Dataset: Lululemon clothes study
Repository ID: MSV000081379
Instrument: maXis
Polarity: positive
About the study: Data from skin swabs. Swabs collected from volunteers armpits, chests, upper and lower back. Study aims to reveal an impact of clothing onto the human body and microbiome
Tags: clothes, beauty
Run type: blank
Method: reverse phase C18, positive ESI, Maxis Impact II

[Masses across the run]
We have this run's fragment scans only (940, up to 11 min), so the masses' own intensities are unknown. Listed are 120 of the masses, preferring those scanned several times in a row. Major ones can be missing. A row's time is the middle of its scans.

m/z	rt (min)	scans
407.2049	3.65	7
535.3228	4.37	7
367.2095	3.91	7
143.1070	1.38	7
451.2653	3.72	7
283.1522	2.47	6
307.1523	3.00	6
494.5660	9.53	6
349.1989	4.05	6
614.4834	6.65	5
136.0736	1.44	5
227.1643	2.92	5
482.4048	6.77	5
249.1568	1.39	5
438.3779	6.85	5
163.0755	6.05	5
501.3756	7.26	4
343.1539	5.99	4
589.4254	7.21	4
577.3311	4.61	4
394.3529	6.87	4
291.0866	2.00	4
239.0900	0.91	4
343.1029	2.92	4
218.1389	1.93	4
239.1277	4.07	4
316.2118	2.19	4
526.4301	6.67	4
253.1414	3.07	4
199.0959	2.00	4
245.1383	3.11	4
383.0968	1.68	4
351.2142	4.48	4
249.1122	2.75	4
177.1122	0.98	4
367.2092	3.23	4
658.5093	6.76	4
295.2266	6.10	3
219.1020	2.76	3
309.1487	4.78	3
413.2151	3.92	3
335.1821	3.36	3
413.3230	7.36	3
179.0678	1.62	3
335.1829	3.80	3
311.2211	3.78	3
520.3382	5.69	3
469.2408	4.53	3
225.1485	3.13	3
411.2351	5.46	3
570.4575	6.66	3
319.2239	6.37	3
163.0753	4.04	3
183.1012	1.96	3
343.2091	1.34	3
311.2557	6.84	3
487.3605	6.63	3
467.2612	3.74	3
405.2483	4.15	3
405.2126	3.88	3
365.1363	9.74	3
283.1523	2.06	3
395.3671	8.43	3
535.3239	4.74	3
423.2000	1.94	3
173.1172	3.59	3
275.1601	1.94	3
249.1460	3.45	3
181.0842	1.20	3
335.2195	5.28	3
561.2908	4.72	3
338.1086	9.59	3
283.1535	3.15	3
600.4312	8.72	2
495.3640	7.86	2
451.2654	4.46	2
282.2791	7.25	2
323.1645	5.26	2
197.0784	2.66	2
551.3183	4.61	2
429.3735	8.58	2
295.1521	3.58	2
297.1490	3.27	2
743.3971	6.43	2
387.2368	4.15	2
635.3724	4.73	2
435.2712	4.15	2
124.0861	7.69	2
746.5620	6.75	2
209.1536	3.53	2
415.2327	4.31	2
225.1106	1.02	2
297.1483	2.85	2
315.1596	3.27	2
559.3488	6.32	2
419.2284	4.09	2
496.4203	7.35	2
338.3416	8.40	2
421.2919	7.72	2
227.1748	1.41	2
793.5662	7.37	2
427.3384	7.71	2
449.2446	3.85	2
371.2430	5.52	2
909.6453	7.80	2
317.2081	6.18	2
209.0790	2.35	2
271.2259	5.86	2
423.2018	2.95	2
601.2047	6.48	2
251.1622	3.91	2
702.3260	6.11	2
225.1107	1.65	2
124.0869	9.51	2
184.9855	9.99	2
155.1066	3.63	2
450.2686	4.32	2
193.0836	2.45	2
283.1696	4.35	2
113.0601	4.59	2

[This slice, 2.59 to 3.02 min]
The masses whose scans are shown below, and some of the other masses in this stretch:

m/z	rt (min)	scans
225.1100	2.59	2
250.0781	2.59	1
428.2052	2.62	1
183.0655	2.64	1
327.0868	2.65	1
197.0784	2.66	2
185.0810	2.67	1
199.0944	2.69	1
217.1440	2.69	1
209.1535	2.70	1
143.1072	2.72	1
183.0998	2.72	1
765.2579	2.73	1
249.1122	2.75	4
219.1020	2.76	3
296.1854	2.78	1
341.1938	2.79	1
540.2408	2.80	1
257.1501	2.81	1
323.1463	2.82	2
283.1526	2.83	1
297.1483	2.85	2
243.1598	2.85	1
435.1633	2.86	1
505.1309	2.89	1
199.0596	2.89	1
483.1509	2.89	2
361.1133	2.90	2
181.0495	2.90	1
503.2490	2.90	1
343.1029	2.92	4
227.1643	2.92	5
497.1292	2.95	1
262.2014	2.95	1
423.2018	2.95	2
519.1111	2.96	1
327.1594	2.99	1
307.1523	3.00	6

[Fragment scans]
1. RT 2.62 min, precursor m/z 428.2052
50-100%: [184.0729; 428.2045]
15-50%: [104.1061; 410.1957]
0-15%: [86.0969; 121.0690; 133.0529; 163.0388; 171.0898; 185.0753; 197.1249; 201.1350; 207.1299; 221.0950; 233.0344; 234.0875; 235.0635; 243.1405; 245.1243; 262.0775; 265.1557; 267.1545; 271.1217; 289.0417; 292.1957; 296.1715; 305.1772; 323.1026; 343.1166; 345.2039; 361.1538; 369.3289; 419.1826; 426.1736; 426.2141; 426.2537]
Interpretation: A weak lead: LPC 9:1;O2, C17H34NO9P, [M+H]+. This scan alone may not settle the call.
Fragment ions:
86.0969 = C5H12N+
104.1061 = C5H14NO+
163.0388 = C9H7O3+
184.0729 = C5H15NO4P+
233.0344 = C12H10O3P+
234.0875 = C9H17NO4P+
243.1405 = C16H19O2+
265.1557 = C12H26O4P+
343.1166 = C12H24O9P+ loss of C5H11N
345.2039 = C14H34O7P+ loss of C3HNO2
410.1957 = C17H33NO8P+ loss of H2O
428.2045 = C17H35NO9P+ precursor

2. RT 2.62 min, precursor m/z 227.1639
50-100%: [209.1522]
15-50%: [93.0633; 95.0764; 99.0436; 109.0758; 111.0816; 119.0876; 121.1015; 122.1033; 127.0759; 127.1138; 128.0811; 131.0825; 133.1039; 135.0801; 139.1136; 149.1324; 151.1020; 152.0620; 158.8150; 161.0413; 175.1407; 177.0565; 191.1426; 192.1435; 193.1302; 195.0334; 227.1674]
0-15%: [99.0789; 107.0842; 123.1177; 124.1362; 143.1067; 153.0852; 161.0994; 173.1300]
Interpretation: Ion formula probably C13H23O3+. Some main peaks are unassigned, so the spectrum may be mixed.

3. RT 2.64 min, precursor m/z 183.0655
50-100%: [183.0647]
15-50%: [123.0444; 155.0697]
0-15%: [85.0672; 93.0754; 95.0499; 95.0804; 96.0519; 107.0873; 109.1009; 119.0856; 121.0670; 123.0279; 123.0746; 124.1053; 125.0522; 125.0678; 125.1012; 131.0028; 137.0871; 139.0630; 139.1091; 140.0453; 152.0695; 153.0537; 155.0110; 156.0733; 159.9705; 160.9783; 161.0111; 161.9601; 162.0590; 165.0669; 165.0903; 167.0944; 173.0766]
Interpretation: Ion formula C9H11O4+; adduct and structure open.

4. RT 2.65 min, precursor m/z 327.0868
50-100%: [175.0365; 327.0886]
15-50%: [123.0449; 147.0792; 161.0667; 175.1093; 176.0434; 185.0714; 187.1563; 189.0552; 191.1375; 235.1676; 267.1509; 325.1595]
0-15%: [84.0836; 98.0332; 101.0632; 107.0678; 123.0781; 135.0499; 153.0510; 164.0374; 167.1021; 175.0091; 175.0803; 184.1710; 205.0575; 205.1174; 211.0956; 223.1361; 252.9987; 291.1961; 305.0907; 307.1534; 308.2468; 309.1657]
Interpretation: Ion formula probably C18H15O6+. This scan alone may not settle the call. Some main peaks are unassigned, so the spectrum may be mixed.

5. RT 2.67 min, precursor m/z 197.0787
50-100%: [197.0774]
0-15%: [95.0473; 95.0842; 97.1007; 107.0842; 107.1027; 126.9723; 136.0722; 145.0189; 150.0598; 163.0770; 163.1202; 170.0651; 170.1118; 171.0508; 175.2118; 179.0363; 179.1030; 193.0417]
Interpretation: Ion formula probably C8H14NaO4+. This scan alone may not settle the call.

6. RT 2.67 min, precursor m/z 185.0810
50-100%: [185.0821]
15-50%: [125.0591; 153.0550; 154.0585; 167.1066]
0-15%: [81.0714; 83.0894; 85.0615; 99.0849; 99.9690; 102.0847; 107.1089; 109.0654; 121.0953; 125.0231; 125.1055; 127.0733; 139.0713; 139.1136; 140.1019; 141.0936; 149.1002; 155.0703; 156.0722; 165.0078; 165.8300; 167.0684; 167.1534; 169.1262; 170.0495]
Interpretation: Ion formula C9H13O4+; adduct and structure open.

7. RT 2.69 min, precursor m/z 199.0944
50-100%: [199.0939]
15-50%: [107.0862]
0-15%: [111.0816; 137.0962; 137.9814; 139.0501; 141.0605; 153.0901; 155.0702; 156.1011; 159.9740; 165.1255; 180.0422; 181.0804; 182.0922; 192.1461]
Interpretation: Ion formula C8H16NaO4+; adduct and structure open. Another ion of the same compound would help confirm this.

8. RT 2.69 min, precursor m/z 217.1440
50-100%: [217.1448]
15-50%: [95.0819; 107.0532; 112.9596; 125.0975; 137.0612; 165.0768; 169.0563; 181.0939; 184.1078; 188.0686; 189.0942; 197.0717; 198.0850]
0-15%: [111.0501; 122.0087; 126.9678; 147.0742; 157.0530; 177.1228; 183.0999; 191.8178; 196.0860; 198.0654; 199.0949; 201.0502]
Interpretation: Ion formula probably C11H21O4+. Another ion of the same compound would help confirm this. Some main peaks are unassigned, so the spectrum may be mixed.

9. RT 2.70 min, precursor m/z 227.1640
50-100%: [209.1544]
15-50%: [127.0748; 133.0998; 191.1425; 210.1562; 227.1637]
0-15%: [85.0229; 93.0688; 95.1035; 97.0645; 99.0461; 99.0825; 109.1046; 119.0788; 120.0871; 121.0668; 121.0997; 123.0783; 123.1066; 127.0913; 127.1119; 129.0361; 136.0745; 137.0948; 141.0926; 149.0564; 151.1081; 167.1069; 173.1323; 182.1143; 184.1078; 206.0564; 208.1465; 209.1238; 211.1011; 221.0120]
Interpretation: Ion formula C13H23O3+; adduct and structure open.
Fragment ions:
93.0688 = C7H9+
97.0645 = C6H9O+
121.0997 = C9H13+
127.0748 = C7H11O2+
127.1119 = C8H15O+
133.0998 = C10H13+
137.0948 = C9H13O+ loss of C4H10O2
141.0926 = C8H13O2+ loss of C5H10O
167.1069 = C10H15O2+ loss of C3H8O
173.1323 = C13H17+ loss of 3 H2O
191.1425 = C13H19O+ loss of 2 H2O
209.1544 = C13H21O2+ loss of H2O
227.1637 = C13H23O3+ precursor

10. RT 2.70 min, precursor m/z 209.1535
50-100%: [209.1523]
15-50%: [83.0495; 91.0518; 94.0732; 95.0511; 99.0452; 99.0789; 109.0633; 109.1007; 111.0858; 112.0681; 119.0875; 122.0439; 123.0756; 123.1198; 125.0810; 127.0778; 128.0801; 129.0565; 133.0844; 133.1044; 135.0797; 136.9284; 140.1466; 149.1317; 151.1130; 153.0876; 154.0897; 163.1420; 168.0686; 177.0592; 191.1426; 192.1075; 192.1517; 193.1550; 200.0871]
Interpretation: Ion formula probably C13H21O2+. Some main peaks are unassigned, so the spectrum may be mixed.

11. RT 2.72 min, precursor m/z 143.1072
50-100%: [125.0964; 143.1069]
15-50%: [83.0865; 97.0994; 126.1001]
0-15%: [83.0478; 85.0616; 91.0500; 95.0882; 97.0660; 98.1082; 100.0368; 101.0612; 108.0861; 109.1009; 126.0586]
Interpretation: Likely formula C8H14O2 ([M+H]+, ion C8H15O2+).
Fragment ions:
83.0478 = C5H7O+ loss of C3H8O
83.0865 = C6H11+ loss of C2H4O2
97.0660 = C6H9O+ loss of C2H6O
97.0994 = C7H13+ loss of CH2O2
101.0612 = C5H9O2+ loss of C3H6
125.0964 = C8H13O+ loss of H2O
143.1069 = C8H15O2+ precursor

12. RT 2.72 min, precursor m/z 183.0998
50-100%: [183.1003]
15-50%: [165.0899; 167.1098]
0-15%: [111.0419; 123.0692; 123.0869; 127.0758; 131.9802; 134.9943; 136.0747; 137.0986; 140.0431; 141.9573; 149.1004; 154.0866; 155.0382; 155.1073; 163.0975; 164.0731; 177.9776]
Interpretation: Ion formula probably C10H15O3+. This scan alone may not settle the call.

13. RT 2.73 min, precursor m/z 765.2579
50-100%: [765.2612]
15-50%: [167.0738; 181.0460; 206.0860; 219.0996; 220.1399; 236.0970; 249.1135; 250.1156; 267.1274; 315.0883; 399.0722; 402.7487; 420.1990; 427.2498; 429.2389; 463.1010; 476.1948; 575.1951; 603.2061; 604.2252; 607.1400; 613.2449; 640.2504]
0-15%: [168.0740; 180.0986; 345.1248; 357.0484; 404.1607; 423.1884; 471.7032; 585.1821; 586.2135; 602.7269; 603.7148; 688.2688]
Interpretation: Tentatively Eleutheroside E, COc1cc(C2OCC3C(c4cc(OC)c(OC5OC(CO)C(O)C(O)C5O)c(OC)c4)OCC23)cc(OC)c1OC1OC(CO)C(O)C(O)C1O or a related isomer (C34H46O18, [M+Na]+). This scan alone may not settle the call.
Ranked candidates for C34H46O18 [M+Na]+:
25% Eleutheroside E, COc1cc(C2OCC3C(c4cc(OC)c(OC5OC(CO)C(O)C(O)C5O)c(OC)c4)OCC23)cc(OC)c1OC1OC(CO)C(O)C(O)C1O
75% none of these
Fragment ions:
181.0460 = C7H10NaO4+
249.1135 = C14H17O4+
315.0883 = C17H15O6+
463.1010 = C16H24NaO14+
603.2061 = C28H36NaO13+
765.2612 = C34H46NaO18+ precursor

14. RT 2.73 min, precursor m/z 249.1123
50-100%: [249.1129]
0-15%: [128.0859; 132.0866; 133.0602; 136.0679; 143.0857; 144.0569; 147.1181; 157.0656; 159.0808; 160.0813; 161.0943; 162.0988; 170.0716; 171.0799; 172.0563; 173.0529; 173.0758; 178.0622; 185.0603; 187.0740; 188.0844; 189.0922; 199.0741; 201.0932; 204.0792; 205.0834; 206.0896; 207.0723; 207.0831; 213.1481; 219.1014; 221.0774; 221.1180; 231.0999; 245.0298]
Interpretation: Ion formula C14H17O4+; adduct and structure open.
Fragment ions:
143.0857 = C11H11+
147.1181 = C11H15+
157.0656 = C11H9O+ loss of C3H8O3
159.0808 = C11H11O+ loss of C3H6O3
161.0943 = C11H13O+ loss of C3H4O3
171.0799 = C12H11O+ loss of C2H6O3
185.0603 = C12H9O2+
187.0740 = C12H11O2+ loss of C2H6O2
189.0922 = C12H13O2+ loss of C2H4O2
199.0741 = C13H11O2+
201.0932 = C13H13O2+ loss of CH4O2
219.1014 = C13H15O3+ loss of CH2O
221.1180 = C13H17O3+ loss of CO
231.0999 = C14H15O3+ loss of H2O
249.1129 = C14H17O4+ precursor

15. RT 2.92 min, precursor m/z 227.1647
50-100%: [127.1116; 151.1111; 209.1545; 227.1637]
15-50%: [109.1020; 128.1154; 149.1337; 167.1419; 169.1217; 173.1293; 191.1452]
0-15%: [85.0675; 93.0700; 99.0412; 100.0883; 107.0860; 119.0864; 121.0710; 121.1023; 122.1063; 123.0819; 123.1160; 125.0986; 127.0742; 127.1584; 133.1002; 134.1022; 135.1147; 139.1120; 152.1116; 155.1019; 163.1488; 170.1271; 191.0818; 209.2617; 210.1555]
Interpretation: Ion formula C13H23O3+; adduct and structure open.
Fragment ions:
93.0700 = C7H9+
107.0860 = C8H11+
109.1020 = C8H13+
119.0864 = C9H11+
121.1023 = C9H13+
123.0819 = C8H11O+
123.1160 = C9H15+
127.0742 = C7H11O2+
127.1116 = C8H15O+
133.1002 = C10H13+
139.1120 = C9H15O+ loss of C4H8O2
149.1337 = C11H17+ loss of C2H6O3
151.1111 = C10H15O+ loss of C3H8O2
163.1488 = C12H19+ loss of CH2O2 + H2O
167.1419 = C11H19O+ loss of C2H4O2
169.1217 = C10H17O2+ loss of C3H6O
191.1452 = C13H19O+ loss of 2 H2O
209.1545 = C13H21O2+ loss of H2O
227.1637 = C13H23O3+ precursor

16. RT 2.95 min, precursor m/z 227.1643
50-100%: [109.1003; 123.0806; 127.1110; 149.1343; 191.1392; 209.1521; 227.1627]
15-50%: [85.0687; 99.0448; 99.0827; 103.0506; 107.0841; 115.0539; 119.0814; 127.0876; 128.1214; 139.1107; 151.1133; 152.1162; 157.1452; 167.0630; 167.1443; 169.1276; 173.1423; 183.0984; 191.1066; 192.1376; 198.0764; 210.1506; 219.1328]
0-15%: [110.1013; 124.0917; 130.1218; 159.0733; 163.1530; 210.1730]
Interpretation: Ion formula C13H23O3+; adduct and structure open.
Fragment ions:
99.0448 = C5H7O2+
107.0841 = C8H11+
109.1003 = C8H13+
115.0539 = C9H7+
123.0806 = C8H11O+
127.1110 = C8H15O+
139.1107 = C9H15O+ loss of C4H8O2
149.1343 = C11H17+ loss of C2H6O3
151.1133 = C10H15O+ loss of C3H8O2
167.1443 = C11H19O+ loss of C2H4O2
209.1521 = C13H21O2+ loss of H2O
227.1627 = C13H23O3+ precursor

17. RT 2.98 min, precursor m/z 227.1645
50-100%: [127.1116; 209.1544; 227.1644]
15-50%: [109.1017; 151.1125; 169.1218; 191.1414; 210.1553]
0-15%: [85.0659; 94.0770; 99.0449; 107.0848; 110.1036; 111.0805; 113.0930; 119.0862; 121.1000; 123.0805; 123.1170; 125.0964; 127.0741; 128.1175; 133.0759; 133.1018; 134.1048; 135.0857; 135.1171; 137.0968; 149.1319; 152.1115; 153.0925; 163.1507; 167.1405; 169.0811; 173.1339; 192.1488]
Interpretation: Ion formula C13H23O3+; adduct and structure open.
Fragment ions:
85.0659 = C5H9O+
99.0449 = C5H7O2+
107.0848 = C8H11+
109.1017 = C8H13+
111.0805 = C7H11O+
119.0862 = C9H11+
121.1000 = C9H13+
123.0805 = C8H11O+
123.1170 = C9H15+
125.0964 = C8H13O+
127.0741 = C7H11O2+
127.1116 = C8H15O+
133.1018 = C10H13+
137.0968 = C9H13O+ loss of C4H10O2
149.1319 = C11H17+ loss of C2H6O3
151.1125 = C10H15O+ loss of C3H8O2
153.0925 = C9H13O2+ loss of C4H10O
169.1218 = C10H17O2+ loss of C3H6O
173.1339 = C13H17+ loss of 3 H2O
191.1414 = C13H19O+ loss of 2 H2O
209.1544 = C13H21O2+ loss of H2O
227.1644 = C13H23O3+ precursor

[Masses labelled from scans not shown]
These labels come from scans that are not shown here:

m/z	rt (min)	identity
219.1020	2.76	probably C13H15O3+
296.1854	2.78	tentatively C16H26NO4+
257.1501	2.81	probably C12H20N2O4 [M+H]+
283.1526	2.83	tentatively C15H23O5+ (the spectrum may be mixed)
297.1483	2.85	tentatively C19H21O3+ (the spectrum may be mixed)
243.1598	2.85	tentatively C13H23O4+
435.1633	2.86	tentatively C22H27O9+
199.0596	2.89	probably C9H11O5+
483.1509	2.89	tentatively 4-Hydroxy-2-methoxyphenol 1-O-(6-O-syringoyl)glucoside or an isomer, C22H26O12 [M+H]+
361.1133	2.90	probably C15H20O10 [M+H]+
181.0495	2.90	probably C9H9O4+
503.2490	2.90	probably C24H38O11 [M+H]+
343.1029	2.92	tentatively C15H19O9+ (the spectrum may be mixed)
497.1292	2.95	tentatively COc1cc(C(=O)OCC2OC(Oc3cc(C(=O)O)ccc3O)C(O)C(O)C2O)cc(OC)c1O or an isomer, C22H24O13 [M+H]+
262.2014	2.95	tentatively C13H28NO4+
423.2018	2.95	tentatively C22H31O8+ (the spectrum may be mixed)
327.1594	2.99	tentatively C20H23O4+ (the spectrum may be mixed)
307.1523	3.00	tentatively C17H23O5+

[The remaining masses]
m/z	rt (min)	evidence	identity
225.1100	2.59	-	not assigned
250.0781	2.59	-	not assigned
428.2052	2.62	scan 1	tentatively LPC 9:1;O2, C17H34NO9P [M+H]+
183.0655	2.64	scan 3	probably C9H11O4+
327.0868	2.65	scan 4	tentatively C18H15O6+ (the spectrum may be mixed)
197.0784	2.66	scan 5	tentatively C8H14NaO4+
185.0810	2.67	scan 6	probably C9H13O4+
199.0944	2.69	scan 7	probably C8H16NaO4+
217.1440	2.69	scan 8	tentatively C11H21O4+ (the spectrum may be mixed)
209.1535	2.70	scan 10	tentatively C13H21O2+ (the spectrum may be mixed)
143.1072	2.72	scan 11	probably C8H14O2 [M+H]+
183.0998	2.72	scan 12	tentatively C10H15O3+
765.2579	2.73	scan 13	tentatively Eleutheroside E or an isomer, C34H46O18 [M+Na]+
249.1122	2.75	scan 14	C14H17O4+
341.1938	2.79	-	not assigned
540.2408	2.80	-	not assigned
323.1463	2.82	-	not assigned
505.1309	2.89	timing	probably [M+Na]+ of the molecule that gives 483.1509 (C22H26O12)
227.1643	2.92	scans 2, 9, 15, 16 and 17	tentatively C13H23O3+ (the spectrum may be mixed)
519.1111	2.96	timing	probably [M+Na]+ of the molecule that gives 497.1292 (C22H24O13)

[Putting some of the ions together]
- At 2.89 min, 2 masses probably come from one molecule, tentatively 4-Hydroxy-2-methoxyphenol 1-O-(6-O-syringoyl)glucoside or an isomer (C22H26O12): 483.1509 [M+H]+ and 505.1309 [M+Na]+.
- At 2.95 min, 2 masses probably come from one molecule, tentatively COc1cc(C(=O)OCC2OC(Oc3cc(C(=O)O)ccc3O)C(O)C(O)C2O)cc(OC)c1O or an isomer (C22H24O13): 497.1292 [M+H]+ and 519.1111 [M+Na]+.